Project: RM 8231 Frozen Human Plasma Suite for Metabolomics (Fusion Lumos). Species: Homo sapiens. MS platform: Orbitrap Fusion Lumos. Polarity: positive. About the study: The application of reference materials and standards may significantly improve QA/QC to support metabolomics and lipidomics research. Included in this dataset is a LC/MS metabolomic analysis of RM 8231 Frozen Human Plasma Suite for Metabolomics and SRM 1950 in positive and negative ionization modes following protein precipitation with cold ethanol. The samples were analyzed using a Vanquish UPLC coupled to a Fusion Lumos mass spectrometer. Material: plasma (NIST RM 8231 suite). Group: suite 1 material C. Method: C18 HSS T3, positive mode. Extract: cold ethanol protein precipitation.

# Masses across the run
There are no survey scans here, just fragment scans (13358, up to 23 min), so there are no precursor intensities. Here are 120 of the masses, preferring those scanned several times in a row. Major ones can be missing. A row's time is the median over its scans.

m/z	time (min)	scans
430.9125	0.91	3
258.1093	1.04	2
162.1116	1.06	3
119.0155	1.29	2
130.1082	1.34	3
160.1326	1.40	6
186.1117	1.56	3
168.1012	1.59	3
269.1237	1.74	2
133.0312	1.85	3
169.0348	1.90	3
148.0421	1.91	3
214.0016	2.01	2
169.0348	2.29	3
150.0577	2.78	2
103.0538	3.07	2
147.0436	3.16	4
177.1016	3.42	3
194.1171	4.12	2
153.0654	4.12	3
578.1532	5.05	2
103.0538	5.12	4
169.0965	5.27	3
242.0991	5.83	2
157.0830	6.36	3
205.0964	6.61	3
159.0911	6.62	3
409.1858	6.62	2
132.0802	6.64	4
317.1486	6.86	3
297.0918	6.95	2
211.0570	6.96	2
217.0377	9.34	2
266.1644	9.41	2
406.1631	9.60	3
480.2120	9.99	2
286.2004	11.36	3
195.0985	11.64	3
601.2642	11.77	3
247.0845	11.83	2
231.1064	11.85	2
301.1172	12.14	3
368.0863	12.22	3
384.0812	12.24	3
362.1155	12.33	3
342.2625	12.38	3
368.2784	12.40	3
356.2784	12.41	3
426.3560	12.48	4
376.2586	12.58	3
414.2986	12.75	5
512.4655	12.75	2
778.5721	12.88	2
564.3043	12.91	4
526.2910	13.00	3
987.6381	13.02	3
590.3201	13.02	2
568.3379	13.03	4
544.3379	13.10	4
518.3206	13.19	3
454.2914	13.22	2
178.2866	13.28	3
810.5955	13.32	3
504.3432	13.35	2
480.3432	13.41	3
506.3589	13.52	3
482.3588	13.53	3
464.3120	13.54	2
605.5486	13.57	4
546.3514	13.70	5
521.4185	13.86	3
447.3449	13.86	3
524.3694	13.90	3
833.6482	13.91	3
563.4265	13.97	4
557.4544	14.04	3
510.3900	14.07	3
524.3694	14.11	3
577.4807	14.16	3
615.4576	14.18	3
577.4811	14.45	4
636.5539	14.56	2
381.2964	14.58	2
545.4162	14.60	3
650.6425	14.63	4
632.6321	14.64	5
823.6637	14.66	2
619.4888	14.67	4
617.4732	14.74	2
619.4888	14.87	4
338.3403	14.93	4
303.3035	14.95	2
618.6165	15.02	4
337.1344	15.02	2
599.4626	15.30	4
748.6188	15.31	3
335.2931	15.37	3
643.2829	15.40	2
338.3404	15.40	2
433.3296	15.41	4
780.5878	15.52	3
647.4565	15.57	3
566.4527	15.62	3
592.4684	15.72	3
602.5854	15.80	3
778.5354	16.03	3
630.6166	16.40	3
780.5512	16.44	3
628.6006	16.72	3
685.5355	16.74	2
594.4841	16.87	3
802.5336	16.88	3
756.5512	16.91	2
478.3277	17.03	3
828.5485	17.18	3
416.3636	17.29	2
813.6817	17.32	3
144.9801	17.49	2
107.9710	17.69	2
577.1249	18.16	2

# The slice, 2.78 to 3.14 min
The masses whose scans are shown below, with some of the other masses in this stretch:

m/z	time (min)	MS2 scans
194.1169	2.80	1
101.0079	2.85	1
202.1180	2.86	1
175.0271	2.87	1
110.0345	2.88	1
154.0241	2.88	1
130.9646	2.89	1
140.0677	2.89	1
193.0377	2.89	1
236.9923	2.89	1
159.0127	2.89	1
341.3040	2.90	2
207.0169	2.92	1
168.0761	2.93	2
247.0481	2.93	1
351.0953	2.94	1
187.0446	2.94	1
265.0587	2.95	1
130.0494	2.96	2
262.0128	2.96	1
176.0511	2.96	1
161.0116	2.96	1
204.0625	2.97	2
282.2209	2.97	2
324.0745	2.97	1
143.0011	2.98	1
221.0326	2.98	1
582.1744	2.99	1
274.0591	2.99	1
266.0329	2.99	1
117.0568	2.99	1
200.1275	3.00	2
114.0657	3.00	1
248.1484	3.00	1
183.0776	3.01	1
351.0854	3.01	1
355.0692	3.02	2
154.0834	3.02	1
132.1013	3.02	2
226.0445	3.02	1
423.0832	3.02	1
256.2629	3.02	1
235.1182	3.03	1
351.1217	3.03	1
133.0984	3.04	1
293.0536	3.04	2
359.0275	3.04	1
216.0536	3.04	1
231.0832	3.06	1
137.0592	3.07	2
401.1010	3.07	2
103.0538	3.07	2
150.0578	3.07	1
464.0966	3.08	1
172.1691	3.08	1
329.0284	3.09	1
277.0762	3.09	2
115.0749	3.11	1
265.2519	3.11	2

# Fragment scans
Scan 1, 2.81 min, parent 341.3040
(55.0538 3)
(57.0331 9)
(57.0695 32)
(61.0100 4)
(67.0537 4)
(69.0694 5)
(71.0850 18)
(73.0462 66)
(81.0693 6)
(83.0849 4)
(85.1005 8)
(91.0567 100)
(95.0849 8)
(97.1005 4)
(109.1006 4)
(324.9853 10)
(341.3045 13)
Composition C21H41O3+; not identified further. A better scan would help confirm this. Some main peaks are unassigned, so the spectrum may be mixed.

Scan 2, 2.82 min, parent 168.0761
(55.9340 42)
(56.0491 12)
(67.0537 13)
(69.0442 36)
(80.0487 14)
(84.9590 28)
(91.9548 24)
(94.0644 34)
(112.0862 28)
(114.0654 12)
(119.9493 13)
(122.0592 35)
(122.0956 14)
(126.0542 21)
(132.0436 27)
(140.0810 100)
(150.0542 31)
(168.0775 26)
Best ion formula, uncertain: C7H10N3O2+. A better scan would help confirm this.
Peaks: 56.0491: C3H6N+; 67.0537: C5H7+; 69.0442: C3H5N2+ (C4H5NO2 lost); 80.0487: C5H6N+ (C2H4N2O2 lost); 94.0644: C6H8N+ (CH2N2O2 lost); 112.0862: C5H10N3+ (C2O2 lost); 114.0654: C4H8N3O+ (C3H2O lost); 126.0542: C6H8NO2+ (CH2N2 lost); 140.0810: C6H10N3O+ (CO lost); 168.0775: precursor

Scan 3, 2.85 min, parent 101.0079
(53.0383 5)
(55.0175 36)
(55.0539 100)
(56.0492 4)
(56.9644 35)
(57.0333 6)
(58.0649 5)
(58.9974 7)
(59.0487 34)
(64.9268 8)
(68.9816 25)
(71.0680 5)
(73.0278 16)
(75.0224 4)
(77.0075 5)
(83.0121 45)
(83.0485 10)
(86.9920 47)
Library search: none. No formula scored well. Mass differences fit CH4O to 68.9816.

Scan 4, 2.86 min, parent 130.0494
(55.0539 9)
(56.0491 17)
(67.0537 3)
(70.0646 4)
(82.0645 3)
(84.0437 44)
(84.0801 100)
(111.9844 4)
Likely formula C5H7NO3 ([M+H]+, ion C5H8NO3+). Some main peaks are unassigned, so the spectrum may be mixed.

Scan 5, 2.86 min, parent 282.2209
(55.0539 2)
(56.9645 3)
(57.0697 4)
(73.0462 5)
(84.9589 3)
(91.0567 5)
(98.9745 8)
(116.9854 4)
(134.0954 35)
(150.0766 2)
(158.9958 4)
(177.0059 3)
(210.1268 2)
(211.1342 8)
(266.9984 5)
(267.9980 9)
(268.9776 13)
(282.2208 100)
Composition C20H28N+; not identified further.

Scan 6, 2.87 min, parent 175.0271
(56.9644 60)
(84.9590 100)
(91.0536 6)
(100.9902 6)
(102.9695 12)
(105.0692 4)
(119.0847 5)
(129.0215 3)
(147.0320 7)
Probably not a sample metabolite as such: calcium adduct ion, CaC5H11O4+.

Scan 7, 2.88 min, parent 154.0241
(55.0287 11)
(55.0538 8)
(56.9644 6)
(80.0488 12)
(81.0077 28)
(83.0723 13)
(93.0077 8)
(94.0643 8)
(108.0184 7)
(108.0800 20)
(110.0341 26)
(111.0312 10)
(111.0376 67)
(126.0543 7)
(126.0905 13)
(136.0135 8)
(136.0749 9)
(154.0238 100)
Best ion formula, uncertain: C5H4N3O3+.

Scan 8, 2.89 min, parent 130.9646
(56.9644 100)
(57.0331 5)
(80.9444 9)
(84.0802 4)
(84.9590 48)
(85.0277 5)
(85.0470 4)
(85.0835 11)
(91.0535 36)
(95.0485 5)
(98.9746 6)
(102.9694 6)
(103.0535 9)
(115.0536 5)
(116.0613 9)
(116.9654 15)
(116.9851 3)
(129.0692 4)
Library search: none. No formula scored well. Mass differences fit CH2O2 to 84.9590, C2H2O3 to 56.9644.

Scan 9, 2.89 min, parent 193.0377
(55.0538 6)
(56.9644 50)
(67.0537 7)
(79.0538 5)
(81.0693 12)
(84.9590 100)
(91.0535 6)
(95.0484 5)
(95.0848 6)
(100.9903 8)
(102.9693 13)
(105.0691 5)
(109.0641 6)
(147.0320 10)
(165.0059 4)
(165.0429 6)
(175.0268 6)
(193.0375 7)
Probably not a sample metabolite as such: calcium adduct ion, CaC5H13O5+.

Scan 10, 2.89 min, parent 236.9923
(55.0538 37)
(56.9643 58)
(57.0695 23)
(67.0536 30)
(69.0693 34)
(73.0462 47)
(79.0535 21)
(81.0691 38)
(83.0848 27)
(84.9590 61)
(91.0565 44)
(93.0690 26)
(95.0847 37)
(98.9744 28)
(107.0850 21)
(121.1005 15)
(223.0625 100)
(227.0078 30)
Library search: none. No formula scored well.

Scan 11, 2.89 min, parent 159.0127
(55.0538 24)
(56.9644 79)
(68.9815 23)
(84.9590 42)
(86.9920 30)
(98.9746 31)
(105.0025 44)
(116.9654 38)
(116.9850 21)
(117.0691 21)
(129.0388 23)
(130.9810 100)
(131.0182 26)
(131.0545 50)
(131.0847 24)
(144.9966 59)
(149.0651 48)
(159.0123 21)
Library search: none. No formula scored well. Mass differences fit CO to 131.0182, C2H4 to 130.9810, C3H6 to 116.9654.

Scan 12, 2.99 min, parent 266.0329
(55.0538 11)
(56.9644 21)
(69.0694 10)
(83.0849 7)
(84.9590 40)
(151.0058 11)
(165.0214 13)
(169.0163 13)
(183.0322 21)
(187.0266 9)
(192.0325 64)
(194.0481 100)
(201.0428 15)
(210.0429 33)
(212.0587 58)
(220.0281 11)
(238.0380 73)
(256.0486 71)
Probably not a sample metabolite as such: calcium adduct ion, CaC10H12NO5+.

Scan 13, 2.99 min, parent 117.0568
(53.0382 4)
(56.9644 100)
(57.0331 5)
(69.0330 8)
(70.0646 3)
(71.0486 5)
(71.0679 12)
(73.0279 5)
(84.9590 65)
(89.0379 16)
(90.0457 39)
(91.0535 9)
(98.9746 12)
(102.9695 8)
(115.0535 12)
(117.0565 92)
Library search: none. No formula scored well. Mass differences fit HCN to 90.0457. Low-mass fragments fit 89.0379 C7H5+.

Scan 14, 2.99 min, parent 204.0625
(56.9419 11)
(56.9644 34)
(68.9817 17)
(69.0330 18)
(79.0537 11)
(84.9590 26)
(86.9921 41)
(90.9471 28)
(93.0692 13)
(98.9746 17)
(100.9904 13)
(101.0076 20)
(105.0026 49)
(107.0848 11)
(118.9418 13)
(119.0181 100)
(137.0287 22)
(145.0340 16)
Best ion formula, uncertain: C9H11NNaO3+. This ion alone may not settle the call. Some main peaks are unassigned, so the spectrum may be mixed.

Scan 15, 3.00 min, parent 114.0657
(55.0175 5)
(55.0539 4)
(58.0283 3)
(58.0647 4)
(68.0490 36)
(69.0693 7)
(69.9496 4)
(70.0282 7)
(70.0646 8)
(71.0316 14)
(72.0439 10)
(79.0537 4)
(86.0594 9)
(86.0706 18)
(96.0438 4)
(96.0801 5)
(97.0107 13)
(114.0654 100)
Likely formula C4H7N3O ([M+H]+, ion C4H8N3O+).

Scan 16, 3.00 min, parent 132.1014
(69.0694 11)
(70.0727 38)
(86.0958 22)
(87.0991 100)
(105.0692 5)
Composition C6H14NO2+; not identified further. Some main peaks are unassigned, so the spectrum may be mixed.

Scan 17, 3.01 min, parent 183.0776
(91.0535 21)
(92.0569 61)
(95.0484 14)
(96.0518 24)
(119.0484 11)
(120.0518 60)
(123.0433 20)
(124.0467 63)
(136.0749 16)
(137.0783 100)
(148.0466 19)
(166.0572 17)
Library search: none. No formula scored well. Low-mass fragments fit 123.0433 C7H7O2+, 95.0484 C6H7O+, 91.0535 C7H7+. Commonly read as 91.0535 (benzyl or tropylium), though other structures fit.

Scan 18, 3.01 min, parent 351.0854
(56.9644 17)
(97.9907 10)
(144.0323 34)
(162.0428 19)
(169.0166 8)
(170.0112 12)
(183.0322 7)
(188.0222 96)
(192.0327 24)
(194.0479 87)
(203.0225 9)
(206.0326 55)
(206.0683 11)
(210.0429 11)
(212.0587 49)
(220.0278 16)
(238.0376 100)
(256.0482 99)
Reads as metal adduct ion.

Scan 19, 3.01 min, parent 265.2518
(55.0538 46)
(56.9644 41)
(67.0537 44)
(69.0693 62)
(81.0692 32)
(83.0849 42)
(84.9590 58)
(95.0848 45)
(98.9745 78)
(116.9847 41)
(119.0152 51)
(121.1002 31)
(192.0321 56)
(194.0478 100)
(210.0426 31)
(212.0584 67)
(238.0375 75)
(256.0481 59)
Composition C18H33O+; not identified further. Some main peaks are unassigned, so the spectrum may be mixed.

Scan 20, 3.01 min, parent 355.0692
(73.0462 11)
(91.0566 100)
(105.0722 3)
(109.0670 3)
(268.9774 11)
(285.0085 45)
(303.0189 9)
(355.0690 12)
Reads as siloxane background ion.

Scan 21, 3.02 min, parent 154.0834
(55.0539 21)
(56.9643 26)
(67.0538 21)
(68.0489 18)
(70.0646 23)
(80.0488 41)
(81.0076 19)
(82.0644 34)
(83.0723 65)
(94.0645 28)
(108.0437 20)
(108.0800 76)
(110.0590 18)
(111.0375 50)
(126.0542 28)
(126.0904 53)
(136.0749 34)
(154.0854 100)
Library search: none. No formula scored well. Low-mass fragments fit 126.0904 C7H12NO+, 110.0590 C6H8NO+, 108.0437 C6H6NO+, 82.0644 C5H8N+, 80.0488 C5H6N+, 70.0646 C4H8N+, 55.0539 C4H7+. Commonly read as 70.0646 (proline immonium), though other structures fit.

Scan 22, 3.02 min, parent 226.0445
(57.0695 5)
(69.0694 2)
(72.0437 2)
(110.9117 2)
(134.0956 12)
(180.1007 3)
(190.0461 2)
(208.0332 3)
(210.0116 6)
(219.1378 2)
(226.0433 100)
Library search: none. No formula scored well. Mass differences fit H2O to 208.0332. Low-mass fragments fit 72.0437 C3H6NO+.

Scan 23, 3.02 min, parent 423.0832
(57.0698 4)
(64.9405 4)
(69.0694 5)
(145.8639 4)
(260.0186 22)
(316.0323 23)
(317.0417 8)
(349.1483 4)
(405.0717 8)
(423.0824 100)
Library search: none. No formula scored well. Mass differences fit H2O to 405.0717. Low-mass fragments fit 69.0694 C5H9+, 57.0698 C4H9+.

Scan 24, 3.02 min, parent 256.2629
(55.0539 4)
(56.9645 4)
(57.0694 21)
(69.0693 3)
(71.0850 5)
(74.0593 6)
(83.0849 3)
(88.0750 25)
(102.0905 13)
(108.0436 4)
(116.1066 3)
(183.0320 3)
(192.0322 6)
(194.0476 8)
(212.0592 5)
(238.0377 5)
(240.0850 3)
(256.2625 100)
[M+H]+ of C16H33NO; a weak lead is Palmitamide, CCCCCCCCCCCCCCCC(N)=O or something close to it. Likely class: Fatty Acyls.
Chance of each structure for C16H33NO [M+H]+: Palmitamide, CCCCCCCCCCCCCCCC(N)=O: 0.40; none of these: 0.60
Peaks: 55.0539: C4H7+; 57.0694: C4H9+; 69.0693: C5H9+; 71.0850: C5H11+; 74.0593: C3H8NO+; 83.0849: C6H11+; 88.0750: C4H10NO+; 102.0905: C5H12NO+; 116.1066: C6H14NO+; 256.2625: precursor

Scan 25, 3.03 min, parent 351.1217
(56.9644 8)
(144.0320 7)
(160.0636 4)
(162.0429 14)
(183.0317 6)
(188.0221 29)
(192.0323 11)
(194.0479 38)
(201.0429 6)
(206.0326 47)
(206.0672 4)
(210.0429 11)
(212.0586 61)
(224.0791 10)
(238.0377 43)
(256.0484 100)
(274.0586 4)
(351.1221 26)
Reads as metal adduct ion.

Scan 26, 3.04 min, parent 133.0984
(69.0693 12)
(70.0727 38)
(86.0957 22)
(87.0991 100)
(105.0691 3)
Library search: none. No formula scored well. Low-mass fragments fit 86.0957 C5H12N+, 69.0693 C5H9+. Commonly read as 86.0957 (leucine or isoleucine immonium), though other structures fit.

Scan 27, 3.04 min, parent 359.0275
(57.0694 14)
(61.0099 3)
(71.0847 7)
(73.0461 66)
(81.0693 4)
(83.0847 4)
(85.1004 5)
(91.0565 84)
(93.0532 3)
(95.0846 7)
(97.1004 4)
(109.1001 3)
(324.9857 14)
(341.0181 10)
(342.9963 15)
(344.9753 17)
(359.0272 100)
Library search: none. No formula scored well. Low-mass fragments fit 95.0846 C7H11+, 85.1004 C6H13+, 83.0847 C6H11+, 81.0693 C6H9+, 71.0847 C5H11+, 57.0694 C4H9+.

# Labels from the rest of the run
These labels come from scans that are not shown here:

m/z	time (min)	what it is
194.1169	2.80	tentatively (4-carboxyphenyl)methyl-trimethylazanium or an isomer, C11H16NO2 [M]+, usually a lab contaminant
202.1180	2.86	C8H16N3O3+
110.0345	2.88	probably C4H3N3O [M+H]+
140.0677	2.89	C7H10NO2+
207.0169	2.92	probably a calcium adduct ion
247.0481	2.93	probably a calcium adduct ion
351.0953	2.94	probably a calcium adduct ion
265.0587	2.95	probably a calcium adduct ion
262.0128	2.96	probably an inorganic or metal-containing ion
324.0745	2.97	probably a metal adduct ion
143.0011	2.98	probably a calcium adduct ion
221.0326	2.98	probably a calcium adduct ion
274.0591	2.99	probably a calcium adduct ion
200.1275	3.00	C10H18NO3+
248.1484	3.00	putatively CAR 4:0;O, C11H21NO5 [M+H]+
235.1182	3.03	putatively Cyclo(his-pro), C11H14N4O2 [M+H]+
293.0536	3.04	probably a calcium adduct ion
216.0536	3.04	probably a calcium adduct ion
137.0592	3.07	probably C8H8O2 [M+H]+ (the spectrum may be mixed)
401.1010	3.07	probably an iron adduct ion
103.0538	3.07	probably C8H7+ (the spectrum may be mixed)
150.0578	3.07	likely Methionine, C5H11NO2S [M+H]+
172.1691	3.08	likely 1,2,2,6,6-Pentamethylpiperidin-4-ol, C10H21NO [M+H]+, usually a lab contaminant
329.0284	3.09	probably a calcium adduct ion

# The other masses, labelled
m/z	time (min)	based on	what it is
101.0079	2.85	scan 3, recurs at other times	not assigned (perhaps background, or a peak's tail)
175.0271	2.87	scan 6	probably a calcium adduct ion
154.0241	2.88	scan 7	tentatively C5H4N3O3+
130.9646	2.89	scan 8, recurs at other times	not assigned (perhaps background, or a peak's tail)
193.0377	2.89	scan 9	probably a calcium adduct ion
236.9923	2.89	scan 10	not assigned
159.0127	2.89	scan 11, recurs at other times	not assigned (perhaps background, or a peak's tail)
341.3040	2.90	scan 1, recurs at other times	probably C21H41O3+ (the spectrum may be mixed) (perhaps background, or a peak's tail)
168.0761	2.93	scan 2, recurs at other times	tentatively C7H10N3O2+ (perhaps background, or a peak's tail)
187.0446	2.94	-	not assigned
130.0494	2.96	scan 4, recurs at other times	probably C5H7NO3 [M+H]+ (the spectrum may be mixed) (perhaps background, or a peak's tail)
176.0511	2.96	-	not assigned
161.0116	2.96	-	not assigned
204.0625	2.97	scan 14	tentatively C9H11NNaO3+ (the spectrum may be mixed)
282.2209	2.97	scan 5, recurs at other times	probably C20H28N+ (perhaps background, or a peak's tail)
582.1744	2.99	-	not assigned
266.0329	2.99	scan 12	probably a calcium adduct ion
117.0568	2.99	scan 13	not assigned
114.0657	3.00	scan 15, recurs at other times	probably C4H7N3O [M+H]+ (perhaps background, or a peak's tail)
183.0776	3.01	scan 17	not assigned
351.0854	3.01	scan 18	probably a metal adduct ion
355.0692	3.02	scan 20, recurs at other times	probably a siloxane background ion (perhaps background, or a peak's tail)
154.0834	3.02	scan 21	not assigned
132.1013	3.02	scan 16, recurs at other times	probably C6H14NO2+ (the spectrum may be mixed) (perhaps background, or a peak's tail)
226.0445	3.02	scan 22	not assigned
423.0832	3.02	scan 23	not assigned
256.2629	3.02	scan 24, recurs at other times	tentatively Palmitamide or an isomer, C16H33NO [M+H]+, usually a lab contaminant (perhaps background, or a peak's tail)
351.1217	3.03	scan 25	probably a metal adduct ion
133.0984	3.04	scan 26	not assigned
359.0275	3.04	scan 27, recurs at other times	not assigned (perhaps background, or a peak's tail)
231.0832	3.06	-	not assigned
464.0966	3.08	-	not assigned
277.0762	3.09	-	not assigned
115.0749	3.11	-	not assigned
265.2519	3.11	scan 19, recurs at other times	probably C18H33O+ (the spectrum may be mixed) (perhaps background, or a peak's tail)